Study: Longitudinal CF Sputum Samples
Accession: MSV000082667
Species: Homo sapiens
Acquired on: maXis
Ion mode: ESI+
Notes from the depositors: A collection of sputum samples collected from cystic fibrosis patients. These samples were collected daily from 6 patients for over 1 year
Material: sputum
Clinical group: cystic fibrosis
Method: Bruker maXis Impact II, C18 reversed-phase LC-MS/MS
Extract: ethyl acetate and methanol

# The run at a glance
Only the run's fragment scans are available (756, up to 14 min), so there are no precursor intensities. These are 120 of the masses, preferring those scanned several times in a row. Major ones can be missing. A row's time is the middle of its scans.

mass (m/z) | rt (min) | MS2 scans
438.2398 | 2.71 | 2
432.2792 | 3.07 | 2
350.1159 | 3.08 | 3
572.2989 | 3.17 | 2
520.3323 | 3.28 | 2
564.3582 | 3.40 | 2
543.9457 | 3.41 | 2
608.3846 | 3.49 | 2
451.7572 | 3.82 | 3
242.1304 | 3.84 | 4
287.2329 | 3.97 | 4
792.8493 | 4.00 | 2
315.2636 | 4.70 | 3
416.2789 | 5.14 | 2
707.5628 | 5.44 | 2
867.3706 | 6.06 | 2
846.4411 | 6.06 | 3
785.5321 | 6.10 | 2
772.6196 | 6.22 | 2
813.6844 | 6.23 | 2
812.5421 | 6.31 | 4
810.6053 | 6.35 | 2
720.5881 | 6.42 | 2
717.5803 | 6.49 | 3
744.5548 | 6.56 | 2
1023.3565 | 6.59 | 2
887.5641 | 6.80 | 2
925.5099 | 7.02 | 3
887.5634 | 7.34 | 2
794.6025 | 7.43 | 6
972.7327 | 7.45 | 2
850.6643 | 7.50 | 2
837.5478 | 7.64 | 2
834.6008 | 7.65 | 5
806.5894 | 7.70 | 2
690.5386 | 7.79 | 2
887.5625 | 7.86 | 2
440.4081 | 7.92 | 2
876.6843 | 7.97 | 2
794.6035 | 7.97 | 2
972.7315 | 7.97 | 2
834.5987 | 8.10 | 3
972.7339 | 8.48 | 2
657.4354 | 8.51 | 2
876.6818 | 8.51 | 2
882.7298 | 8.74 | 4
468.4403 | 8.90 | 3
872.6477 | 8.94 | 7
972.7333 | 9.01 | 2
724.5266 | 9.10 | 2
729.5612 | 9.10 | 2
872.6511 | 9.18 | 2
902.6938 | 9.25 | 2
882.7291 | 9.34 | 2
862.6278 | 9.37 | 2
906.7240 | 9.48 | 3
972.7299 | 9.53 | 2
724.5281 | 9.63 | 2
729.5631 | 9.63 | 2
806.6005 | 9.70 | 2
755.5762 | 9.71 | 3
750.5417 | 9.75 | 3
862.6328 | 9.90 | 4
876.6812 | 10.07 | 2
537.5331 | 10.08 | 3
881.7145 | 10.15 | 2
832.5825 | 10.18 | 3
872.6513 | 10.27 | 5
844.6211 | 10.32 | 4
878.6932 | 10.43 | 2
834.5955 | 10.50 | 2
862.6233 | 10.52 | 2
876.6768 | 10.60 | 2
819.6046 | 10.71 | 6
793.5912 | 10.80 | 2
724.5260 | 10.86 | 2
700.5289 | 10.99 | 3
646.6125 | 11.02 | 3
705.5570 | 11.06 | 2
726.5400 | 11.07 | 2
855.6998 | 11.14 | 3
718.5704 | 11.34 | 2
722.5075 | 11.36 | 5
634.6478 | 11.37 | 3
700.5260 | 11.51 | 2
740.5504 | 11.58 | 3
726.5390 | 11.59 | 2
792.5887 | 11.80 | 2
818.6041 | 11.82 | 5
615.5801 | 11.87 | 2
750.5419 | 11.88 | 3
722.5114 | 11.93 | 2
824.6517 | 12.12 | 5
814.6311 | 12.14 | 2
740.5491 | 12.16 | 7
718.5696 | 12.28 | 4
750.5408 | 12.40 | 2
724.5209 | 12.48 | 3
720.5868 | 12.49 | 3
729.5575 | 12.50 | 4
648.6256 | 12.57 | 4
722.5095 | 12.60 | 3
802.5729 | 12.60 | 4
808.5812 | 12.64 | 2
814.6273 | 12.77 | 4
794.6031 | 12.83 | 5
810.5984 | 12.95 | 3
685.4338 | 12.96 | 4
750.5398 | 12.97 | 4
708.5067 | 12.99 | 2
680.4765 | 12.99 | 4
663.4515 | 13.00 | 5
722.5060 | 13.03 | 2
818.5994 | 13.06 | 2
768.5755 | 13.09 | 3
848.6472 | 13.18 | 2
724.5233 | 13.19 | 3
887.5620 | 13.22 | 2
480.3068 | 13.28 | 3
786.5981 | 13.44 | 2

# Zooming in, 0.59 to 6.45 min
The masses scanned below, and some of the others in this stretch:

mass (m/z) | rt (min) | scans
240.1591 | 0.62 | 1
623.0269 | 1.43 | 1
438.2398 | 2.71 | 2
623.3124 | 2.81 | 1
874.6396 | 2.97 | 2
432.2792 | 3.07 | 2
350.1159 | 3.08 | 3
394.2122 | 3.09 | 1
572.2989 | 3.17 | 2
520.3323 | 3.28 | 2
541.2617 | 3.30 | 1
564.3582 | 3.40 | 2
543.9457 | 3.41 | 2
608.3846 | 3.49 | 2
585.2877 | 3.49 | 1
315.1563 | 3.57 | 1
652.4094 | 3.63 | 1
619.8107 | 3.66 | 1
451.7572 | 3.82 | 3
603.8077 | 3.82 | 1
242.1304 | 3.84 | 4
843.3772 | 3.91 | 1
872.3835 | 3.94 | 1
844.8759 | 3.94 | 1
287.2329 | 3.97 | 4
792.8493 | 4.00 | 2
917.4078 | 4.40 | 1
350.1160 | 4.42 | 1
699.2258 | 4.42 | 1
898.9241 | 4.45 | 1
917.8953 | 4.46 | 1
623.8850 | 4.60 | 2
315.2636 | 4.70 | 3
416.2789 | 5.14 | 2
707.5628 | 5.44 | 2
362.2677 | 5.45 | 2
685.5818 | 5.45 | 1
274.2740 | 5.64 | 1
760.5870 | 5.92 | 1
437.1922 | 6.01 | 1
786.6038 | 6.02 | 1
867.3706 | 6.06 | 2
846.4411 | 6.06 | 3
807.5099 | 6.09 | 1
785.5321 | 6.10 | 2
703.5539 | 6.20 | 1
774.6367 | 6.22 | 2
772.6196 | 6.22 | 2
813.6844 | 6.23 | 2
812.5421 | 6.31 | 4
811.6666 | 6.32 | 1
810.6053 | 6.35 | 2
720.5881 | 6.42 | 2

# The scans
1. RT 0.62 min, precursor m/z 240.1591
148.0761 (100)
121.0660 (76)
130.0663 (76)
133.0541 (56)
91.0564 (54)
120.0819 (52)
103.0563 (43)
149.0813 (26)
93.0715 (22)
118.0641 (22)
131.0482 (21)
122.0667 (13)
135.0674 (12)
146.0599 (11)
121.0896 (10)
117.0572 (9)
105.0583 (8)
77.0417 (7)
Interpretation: [M+H]+ of C13H21NO3, probably Salbutamol, CC(C)(C)NCC(O)c1ccc(O)c(CO)c1. Much of the strong signal is not assigned to this ion.

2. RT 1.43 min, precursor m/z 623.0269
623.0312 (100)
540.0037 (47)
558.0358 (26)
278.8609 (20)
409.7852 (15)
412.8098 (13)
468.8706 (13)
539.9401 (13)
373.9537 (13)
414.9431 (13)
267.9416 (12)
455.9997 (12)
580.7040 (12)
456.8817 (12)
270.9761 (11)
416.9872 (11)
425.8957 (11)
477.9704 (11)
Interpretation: Likely inorganic or metal-containing ion. A better scan would help confirm this.

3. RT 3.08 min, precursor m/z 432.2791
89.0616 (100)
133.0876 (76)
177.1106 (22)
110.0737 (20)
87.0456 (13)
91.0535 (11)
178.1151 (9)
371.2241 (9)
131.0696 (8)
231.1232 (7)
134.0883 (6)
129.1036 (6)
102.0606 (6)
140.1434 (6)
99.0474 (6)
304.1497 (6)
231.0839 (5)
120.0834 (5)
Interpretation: Ion formula probably C18H42NO10+.
Peak assignments: 91.0535: C7H7+ | 131.0696: C6H11O3+ | 140.1434: C9H18N+ | 177.1106: C8H17O4+ | 231.0839: C10H15O6+ | 231.1232: C11H19O5+ | 371.2241: C16H35O9+ loss of C2H7NO

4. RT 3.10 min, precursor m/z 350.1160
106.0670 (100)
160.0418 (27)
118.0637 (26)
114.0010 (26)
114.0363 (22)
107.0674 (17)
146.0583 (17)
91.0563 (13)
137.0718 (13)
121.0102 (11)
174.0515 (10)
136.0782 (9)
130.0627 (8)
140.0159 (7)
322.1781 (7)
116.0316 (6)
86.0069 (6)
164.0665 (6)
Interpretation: [M+H]+ of C16H19N3O4S: Ampicillin, CC1(C)SC2C(NC(=O)C(N)c3ccccc3)C(=O)N2C1C(=O)O, or an isomer much like it.
Peak assignments: 86.0069: C3H4NS+ | 91.0563: C4H11S+ | 106.0670: C4H12NS+ | 114.0010: C4H4NOS+ | 114.0363: C5H8NS+ | 118.0637: C8H8N+ | 121.0102: C7H5S+ | 136.0782: C5H14NOS+ | 137.0718: C7H9N2O+ | 140.0159: C6H6NOS+ | 146.0583: C9H8NO+ | 160.0418: C6H10NO2S+ | 164.0665: C4H10N3O4+ | 174.0515: C5H8N3O4+

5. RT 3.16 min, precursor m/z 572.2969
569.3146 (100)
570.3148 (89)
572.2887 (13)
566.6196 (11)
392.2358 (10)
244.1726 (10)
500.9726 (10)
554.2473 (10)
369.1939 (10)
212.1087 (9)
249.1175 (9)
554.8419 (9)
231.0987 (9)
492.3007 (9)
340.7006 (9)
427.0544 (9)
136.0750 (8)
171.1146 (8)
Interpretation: Ion formula probably C25H42N5O10+. A better scan would help confirm this. Much of the strong signal is not assigned to this ion.

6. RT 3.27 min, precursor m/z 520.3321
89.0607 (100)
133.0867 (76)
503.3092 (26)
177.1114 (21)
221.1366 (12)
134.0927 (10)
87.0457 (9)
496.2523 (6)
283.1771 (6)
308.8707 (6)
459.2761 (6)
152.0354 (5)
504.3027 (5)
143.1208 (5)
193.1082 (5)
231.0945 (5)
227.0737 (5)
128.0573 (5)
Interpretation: Tentative: undecaethylene glycol (C22H46O12, [M+NH4]+), OCCOCCOCCOCCOCCOCCOCCOCCOCCOCCOCCO, or a close isomer.
Peak assignments: 89.0607: C4H9O2+ | 133.0867: C6H13O3+ | 177.1114: C8H17O4+ | 221.1366: C10H21O5+ | 503.3092: C22H47O12+ loss of NH3

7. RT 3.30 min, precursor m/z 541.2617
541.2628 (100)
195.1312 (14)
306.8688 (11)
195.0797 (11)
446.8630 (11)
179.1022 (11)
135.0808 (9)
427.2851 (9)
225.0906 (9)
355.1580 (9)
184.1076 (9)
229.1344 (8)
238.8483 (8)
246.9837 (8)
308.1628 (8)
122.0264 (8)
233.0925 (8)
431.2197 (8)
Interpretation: Elutes with scan 6, and the two masses fit one molecule, C22H46O12, as [M+NH4]+ there and [M+K]+ here. So this ion is probably C22H46KO12+.

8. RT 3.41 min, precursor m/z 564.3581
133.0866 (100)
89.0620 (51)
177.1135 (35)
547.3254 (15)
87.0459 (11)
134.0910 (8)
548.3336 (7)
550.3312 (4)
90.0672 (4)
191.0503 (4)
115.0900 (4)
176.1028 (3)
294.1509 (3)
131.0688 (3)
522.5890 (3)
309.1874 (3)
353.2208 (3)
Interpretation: Ion formula C24H54NO13+; adduct and structure open. A better scan would help confirm this.
Peak assignments: 133.0866: C6H13O3+

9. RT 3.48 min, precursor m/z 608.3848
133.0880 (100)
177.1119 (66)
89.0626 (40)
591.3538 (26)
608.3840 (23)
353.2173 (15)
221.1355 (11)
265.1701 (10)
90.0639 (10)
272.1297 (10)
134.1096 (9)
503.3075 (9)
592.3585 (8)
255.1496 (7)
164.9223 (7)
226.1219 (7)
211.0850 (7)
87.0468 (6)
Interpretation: Ion formula C26H58NO14+; adduct and structure open. Likely class: Organooxygen compounds.
Peak assignments: 177.1119: C8H17O4+ | 226.1219: C15H16NO+ | 272.1297: C16H18NO3+ | 591.3538: C26H55O14+ loss of NH3 | 608.3840: precursor

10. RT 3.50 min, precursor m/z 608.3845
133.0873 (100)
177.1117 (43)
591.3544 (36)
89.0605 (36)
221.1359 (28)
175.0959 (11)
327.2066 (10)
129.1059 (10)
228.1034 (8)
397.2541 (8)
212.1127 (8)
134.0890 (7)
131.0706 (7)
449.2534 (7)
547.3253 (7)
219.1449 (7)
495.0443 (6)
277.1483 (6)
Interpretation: Ion formula C26H58NO14+; adduct and structure open.
Peak assignments: 89.0605: C4H9O2+ | 131.0706: C6H11O3+ | 175.0959: C8H15O4+ | 177.1117: C8H17O4+ | 212.1127: C7H18NO6+ | 221.1359: C10H21O5+ | 228.1034: C14H14NO2+ | 591.3544: C26H55O14+ loss of NH3

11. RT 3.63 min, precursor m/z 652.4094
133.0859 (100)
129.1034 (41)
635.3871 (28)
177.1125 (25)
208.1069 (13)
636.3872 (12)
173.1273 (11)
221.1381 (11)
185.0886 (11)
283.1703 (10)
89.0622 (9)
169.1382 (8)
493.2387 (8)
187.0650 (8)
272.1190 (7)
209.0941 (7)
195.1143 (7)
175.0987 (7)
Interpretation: [M+NH4]+ of C28H58O15, probably HO-PEG14-OH, OCCOCCOCCOCCOCCOCCOCCOCCOCCOCCOCCOCCOCCOCCO. A better scan would help confirm this.
Chance of each structure for C28H58O15 [M+NH4]+: HO-PEG14-OH, OCCOCCOCCOCCOCCOCCOCCOCCOCCOCCOCCOCCOCCOCCO: 0.80 | something else: 0.20
Peak assignments: 133.0859: C6H13O3+ from *CCOCCOCCO | 177.1125: C8H17O4+ from *CCOCCOCCOCCO | 209.0941: C15H13O+ | 221.1381: C10H21O5+ from *CCOCCOCCOCCOCCO | 283.1703: C19H23O2+ | 635.3871: C28H59O15+ loss of NH3

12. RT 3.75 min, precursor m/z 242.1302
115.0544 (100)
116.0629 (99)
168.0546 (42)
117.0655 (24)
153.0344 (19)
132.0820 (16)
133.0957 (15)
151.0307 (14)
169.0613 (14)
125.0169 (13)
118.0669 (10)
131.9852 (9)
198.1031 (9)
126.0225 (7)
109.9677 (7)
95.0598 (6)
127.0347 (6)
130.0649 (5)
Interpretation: threo-Dihydrobupropion, CC(NC(C)(C)C)C(O)c1cccc(Cl)c1; C13H20ClNO, [M+H]+. No standard was run. Likely class: Benzene and substituted derivatives.
Chance of each structure for C13H20ClNO [M+H]+: threo-Dihydrobupropion, CC(NC(C)(C)C)C(O)c1cccc(Cl)c1: 0.93 | something else: 0.07
Peak assignments: 115.0544: C9H7+ | 198.1031: C11H17ClN+ loss of C2H4O

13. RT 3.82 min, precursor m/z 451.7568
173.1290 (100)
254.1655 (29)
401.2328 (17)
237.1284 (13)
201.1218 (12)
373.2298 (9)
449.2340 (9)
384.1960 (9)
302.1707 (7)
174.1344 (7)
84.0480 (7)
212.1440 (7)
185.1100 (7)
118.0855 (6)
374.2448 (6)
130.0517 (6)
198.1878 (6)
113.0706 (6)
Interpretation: Low-mass fragments fit 118.0855 C5H12NO2+, 113.0706 C5H9N2O+.

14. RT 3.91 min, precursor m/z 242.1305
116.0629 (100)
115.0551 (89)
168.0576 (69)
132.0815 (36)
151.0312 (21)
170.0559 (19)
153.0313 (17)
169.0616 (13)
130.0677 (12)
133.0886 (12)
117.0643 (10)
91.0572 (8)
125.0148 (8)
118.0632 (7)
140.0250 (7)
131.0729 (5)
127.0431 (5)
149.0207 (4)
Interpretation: threo-Dihydrobupropion, CC(NC(C)(C)C)C(O)c1cccc(Cl)c1; C13H20ClNO, [M+H]+. No standard was run.
Chance of each structure for C13H20ClNO [M+H]+: threo-Dihydrobupropion, CC(NC(C)(C)C)C(O)c1cccc(Cl)c1: 0.95 | something else: 0.05
Peak assignments: 115.0551: C9H7+ | 125.0148: C7H6Cl+ chlorobenzyl | 132.0815: C9H10N+ | 140.0250: C7H7ClN+ | 168.0576: C9H11ClN+ loss of C4H10O

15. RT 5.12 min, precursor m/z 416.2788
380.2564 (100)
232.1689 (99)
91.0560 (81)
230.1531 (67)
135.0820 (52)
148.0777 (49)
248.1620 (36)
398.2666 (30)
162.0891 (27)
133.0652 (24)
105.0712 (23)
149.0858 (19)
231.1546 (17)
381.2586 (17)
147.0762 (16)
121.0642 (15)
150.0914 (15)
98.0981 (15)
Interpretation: Salmeterol, C25H37NO4, [M+H]+, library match (level 2). SMILES OCc1cc(C(O)CNCCCCCCOCCCCc2ccccc2)ccc1O Isomers are not excluded.
Peak assignments: 121.0642: C8H9O+ | 133.0652: C9H9O+ | 150.0914: C9H12NO+ | 230.1531: C15H20NO+ | 232.1689: C15H22NO+ | 248.1620: C15H22NO2+ | 380.2564: C25H34NO2+ loss of 2 H2O

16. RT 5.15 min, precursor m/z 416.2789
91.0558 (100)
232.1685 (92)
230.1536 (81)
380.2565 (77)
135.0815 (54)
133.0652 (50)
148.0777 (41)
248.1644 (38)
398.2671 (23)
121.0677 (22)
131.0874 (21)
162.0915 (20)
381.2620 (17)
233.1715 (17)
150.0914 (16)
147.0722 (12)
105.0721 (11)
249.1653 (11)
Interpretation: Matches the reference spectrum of Salmeterol. Formula C25H37NO4, ion [M+H]+, structure OCc1cc(C(O)CNCCCCCCOCCCCc2ccccc2)ccc1O. Regioisomers cannot be ruled out by MS2.
Peak assignments: 133.0652: C9H9O+ | 135.0815: C9H11O+ | 150.0914: C9H12NO+ | 162.0915: C10H12NO+ | 230.1536: C15H20NO+ | 232.1685: C15H22NO+ | 248.1644: C15H22NO2+ | 380.2565: C25H34NO2+ loss of 2 H2O | 398.2671: C25H36NO3+ loss of H2O

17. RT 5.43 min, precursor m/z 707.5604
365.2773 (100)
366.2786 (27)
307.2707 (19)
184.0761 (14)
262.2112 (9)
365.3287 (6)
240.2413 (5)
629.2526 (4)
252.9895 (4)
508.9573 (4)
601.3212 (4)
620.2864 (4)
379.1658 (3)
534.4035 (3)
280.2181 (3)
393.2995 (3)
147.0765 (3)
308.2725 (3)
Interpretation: Ion formula C38H76N4NaO6+; adduct and structure open.
Peak assignments: 240.2413: C14H30N3+ | 365.3287: C21H41N4O+

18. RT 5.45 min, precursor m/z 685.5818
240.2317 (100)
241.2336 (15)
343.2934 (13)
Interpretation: Ion formula C38H77N4O6+; adduct and structure open.
Peak assignments: 240.2317: C15H30NO+ | 343.2934: C19H39N2O3+

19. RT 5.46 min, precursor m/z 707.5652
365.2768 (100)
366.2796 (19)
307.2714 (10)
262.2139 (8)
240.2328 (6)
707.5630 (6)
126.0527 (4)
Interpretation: Ion formula C38H76N4NaO6+; adduct and structure open. Likely class: Carboxylic acids and derivatives.
Peak assignments: 240.2328: C15H30NO+ | 707.5630: precursor

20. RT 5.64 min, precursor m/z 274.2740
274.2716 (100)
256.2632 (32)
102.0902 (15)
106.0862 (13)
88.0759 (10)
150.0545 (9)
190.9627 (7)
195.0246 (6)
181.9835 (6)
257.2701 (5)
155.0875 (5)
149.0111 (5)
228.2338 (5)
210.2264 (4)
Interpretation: Ion C16H36NO2+, likely [M+H]+ of C16H35NO2; structure open.
Chance of each structure: Lauryldiethanolamine, CCCCCCCCCCCCN(CCO)CCO as [M+H]+: 0.43 | Palmitic acid, CCCCCCCCCCCCCCCC(=O)O as [M+NH4]+: 0.14 | something else: 0.43
Peak assignments: 88.0759: C4H10NO+ | 102.0902: C5H12NO+ | 106.0862: C4H12NO2+ | 256.2632: C16H34NO+ loss of H2O | 274.2716: precursor

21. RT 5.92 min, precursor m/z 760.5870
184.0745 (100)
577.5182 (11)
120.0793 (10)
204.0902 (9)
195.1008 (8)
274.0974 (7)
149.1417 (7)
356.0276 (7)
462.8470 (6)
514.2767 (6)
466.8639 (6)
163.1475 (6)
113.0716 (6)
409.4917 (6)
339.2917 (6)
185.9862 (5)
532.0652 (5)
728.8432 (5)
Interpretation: Fragments are those of a phosphatidylcholine. Mass fits PC 34:1, C42H82NO8P, as [M+H]+.
Peak assignments: 120.0793: C8H10N+ | 163.1475: C12H19+ | 195.1008: C11H15O3+ | 577.5182: C37H69O4+

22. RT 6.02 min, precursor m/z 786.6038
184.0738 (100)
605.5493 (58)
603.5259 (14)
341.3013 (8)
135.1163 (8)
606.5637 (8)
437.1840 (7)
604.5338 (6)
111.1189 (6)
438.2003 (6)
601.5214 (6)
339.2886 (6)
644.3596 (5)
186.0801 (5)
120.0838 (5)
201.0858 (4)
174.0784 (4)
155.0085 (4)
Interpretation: phosphatidylcholine; PC 36:2; C44H84NO8P; [M+H]+. Sum composition; the individual chains are not resolved.
Peak assignments: 135.1163: C10H15+ | 339.2886: C21H39O3+ | 341.3013: C21H41O3+ | 601.5214: C39H69O4+ | 605.5493: C39H73O4+ | 606.5637: C42H72NO+

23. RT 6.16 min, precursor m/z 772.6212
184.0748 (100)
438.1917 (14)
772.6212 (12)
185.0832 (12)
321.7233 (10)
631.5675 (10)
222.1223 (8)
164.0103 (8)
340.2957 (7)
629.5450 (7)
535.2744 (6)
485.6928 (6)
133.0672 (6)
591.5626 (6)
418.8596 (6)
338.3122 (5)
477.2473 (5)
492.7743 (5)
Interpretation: Level 3: PC O-36:2 | C44H86NO7P | [M+H]+.
Peak assignments: 164.0103: C4H7NO4P+ | 631.5675: C41H75O4+ | 772.6212: precursor

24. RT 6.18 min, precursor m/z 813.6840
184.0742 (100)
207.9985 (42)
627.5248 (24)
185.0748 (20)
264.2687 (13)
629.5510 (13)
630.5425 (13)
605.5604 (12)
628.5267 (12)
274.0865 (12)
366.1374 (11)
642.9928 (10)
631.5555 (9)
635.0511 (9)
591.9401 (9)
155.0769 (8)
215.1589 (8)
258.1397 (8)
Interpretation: Level 3: SM 42:2;O2 | C47H93N2O6P | [M+H]+.
Peak assignments: 207.9985: C5H7NO6P+ | 264.2687: C18H34N+

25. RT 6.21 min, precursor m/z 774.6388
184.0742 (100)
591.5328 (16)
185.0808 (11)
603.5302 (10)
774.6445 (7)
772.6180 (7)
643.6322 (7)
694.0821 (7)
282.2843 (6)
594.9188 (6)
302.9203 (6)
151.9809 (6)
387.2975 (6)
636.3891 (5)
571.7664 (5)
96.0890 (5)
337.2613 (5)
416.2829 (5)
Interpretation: ether phosphatidylcholine; PC O-36:1; C44H88NO7P; [M+H]+.
Peak assignments: 185.0808: C9H13O4+ | 591.5328: C38H71O4+

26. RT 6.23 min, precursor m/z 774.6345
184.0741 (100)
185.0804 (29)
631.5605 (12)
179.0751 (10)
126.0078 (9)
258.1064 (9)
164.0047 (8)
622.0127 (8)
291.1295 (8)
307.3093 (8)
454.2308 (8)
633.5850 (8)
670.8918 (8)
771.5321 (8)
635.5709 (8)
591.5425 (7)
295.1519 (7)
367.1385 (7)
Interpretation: ether phosphatidylcholine; PC O-36:1; C44H88NO7P; [M+H]+.
Peak assignments: 591.5425: C35H76O4P+ | 633.5850: C41H77O4+ | 635.5709: C37H80O5P+

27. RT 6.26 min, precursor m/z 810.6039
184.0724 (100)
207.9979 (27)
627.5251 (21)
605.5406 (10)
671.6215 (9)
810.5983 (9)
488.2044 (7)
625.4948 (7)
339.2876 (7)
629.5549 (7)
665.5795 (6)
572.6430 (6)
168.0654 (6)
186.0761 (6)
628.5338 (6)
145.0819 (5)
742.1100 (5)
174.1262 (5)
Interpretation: phosphatidylcholine; PC 38:4; C46H84NO8P; [M+H]+.
Peak assignments: 168.0654: C8H10NO3+ | 174.1262: C12H16N+ | 339.2876: C21H39O3+ | 625.4948: C37H70O5P+ | 810.5983: precursor

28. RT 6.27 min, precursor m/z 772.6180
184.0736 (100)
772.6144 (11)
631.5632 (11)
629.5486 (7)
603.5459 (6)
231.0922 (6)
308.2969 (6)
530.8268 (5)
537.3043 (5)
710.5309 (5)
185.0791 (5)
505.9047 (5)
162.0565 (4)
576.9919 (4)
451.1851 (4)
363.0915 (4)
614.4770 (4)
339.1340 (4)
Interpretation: [M+H]+ of PC O-36:2, C44H86NO7P (rule-based lipid annotation). Only the total of carbons and double bonds is known.
Peak assignments: 629.5486: C41H73O4+ | 631.5632: C41H75O4+ | 772.6144: precursor

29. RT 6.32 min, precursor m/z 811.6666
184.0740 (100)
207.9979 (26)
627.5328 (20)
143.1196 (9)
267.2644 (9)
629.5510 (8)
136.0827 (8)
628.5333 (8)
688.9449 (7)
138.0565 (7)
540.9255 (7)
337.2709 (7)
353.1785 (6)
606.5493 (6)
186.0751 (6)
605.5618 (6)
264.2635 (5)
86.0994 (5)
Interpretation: Lipid: SM 42:3;O2 (C47H91N2O6P, [M+H]+).

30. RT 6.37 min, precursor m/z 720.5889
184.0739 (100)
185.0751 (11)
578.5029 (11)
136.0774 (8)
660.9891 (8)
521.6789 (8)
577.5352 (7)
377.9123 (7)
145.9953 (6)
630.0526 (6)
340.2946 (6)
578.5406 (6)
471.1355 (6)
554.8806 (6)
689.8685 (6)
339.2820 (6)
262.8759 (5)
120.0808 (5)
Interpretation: ether phosphatidylcholine; PC O-32:0; C40H82NO7P; [M+H]+. Sum composition; the individual chains are not resolved.
Peak assignments: 120.0808: C8H10N+ | 577.5352: C34H74O4P+

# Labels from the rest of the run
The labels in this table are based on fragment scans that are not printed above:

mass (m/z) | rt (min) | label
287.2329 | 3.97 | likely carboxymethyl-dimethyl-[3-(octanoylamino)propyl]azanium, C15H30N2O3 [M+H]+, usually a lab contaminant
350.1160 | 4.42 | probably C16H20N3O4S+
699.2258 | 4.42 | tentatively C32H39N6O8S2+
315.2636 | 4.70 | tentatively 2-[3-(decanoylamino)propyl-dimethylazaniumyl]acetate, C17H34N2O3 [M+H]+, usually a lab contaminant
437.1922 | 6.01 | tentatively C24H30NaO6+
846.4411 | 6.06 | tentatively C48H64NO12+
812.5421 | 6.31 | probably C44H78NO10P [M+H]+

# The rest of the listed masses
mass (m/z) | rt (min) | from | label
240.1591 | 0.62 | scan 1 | likely Salbutamol, C13H21NO3 [M+H]+ (the spectrum may be mixed)
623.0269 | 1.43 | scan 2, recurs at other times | probably an inorganic or metal-containing ion (perhaps background, or a peak's tail)
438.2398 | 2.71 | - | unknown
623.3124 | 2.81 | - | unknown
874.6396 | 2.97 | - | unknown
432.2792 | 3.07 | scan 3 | tentatively C18H42NO10+
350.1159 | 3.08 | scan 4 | Ampicillin or an isomer, C16H19N3O4S [M+H]+
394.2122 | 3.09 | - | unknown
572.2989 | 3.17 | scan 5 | tentatively C25H42N5O10+ (the spectrum may be mixed)
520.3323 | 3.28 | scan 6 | tentatively undecaethylene glycol or an isomer, C22H46O12 [M+NH4]+, usually a lab contaminant
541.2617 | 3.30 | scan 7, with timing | probably [M+K]+ of the molecule that gives 520.3323 (tentatively undecaethylene glycol or an isomer), usually a lab contaminant
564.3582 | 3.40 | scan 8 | probably C24H54NO13+
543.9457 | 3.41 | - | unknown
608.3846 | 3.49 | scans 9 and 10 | C26H58NO14+
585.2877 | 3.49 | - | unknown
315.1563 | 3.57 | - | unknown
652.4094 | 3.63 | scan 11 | likely HO-PEG14-OH, C28H58O15 [M+NH4]+, usually a lab contaminant
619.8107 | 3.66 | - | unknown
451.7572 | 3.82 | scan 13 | unknown
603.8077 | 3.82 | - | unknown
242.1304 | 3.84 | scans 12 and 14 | threo-Dihydrobupropion, C13H20ClNO [M+H]+
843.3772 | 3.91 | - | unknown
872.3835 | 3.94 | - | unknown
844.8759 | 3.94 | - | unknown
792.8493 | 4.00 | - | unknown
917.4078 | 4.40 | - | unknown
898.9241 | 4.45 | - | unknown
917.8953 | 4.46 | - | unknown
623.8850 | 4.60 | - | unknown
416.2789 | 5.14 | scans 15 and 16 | putatively Salmeterol, C25H37NO4 [M+H]+
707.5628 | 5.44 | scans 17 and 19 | C38H76N4NaO6+
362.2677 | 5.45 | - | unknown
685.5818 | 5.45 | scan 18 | C38H77N4O6+
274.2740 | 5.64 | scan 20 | probably C16H35NO2 [M+H]+
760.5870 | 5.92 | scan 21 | PC 34:1, C42H82NO8P [M+H]+
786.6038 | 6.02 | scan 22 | PC 36:2, C44H84NO8P [M+H]+
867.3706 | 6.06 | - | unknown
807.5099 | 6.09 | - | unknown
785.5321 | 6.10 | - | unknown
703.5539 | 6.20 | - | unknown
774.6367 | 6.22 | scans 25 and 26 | PC O-36:1, C44H88NO7P [M+H]+
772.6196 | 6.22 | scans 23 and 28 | PC O-36:2, C44H86NO7P [M+H]+
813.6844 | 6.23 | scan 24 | SM 42:2;O2, C47H93N2O6P [M+H]+
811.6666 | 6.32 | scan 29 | SM 42:3;O2, C47H91N2O6P [M+H]+
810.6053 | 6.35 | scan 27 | PC 38:4, C46H84NO8P [M+H]+
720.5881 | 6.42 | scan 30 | PC O-32:0, C40H82NO7P [M+H]+

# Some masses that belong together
- At 3.28 min, 2 masses probably come from one molecule, tentatively undecaethylene glycol or an isomer (C22H46O12), usually a lab contaminant: 520.3323 [M+NH4]+ and 541.2617 [M+K]+.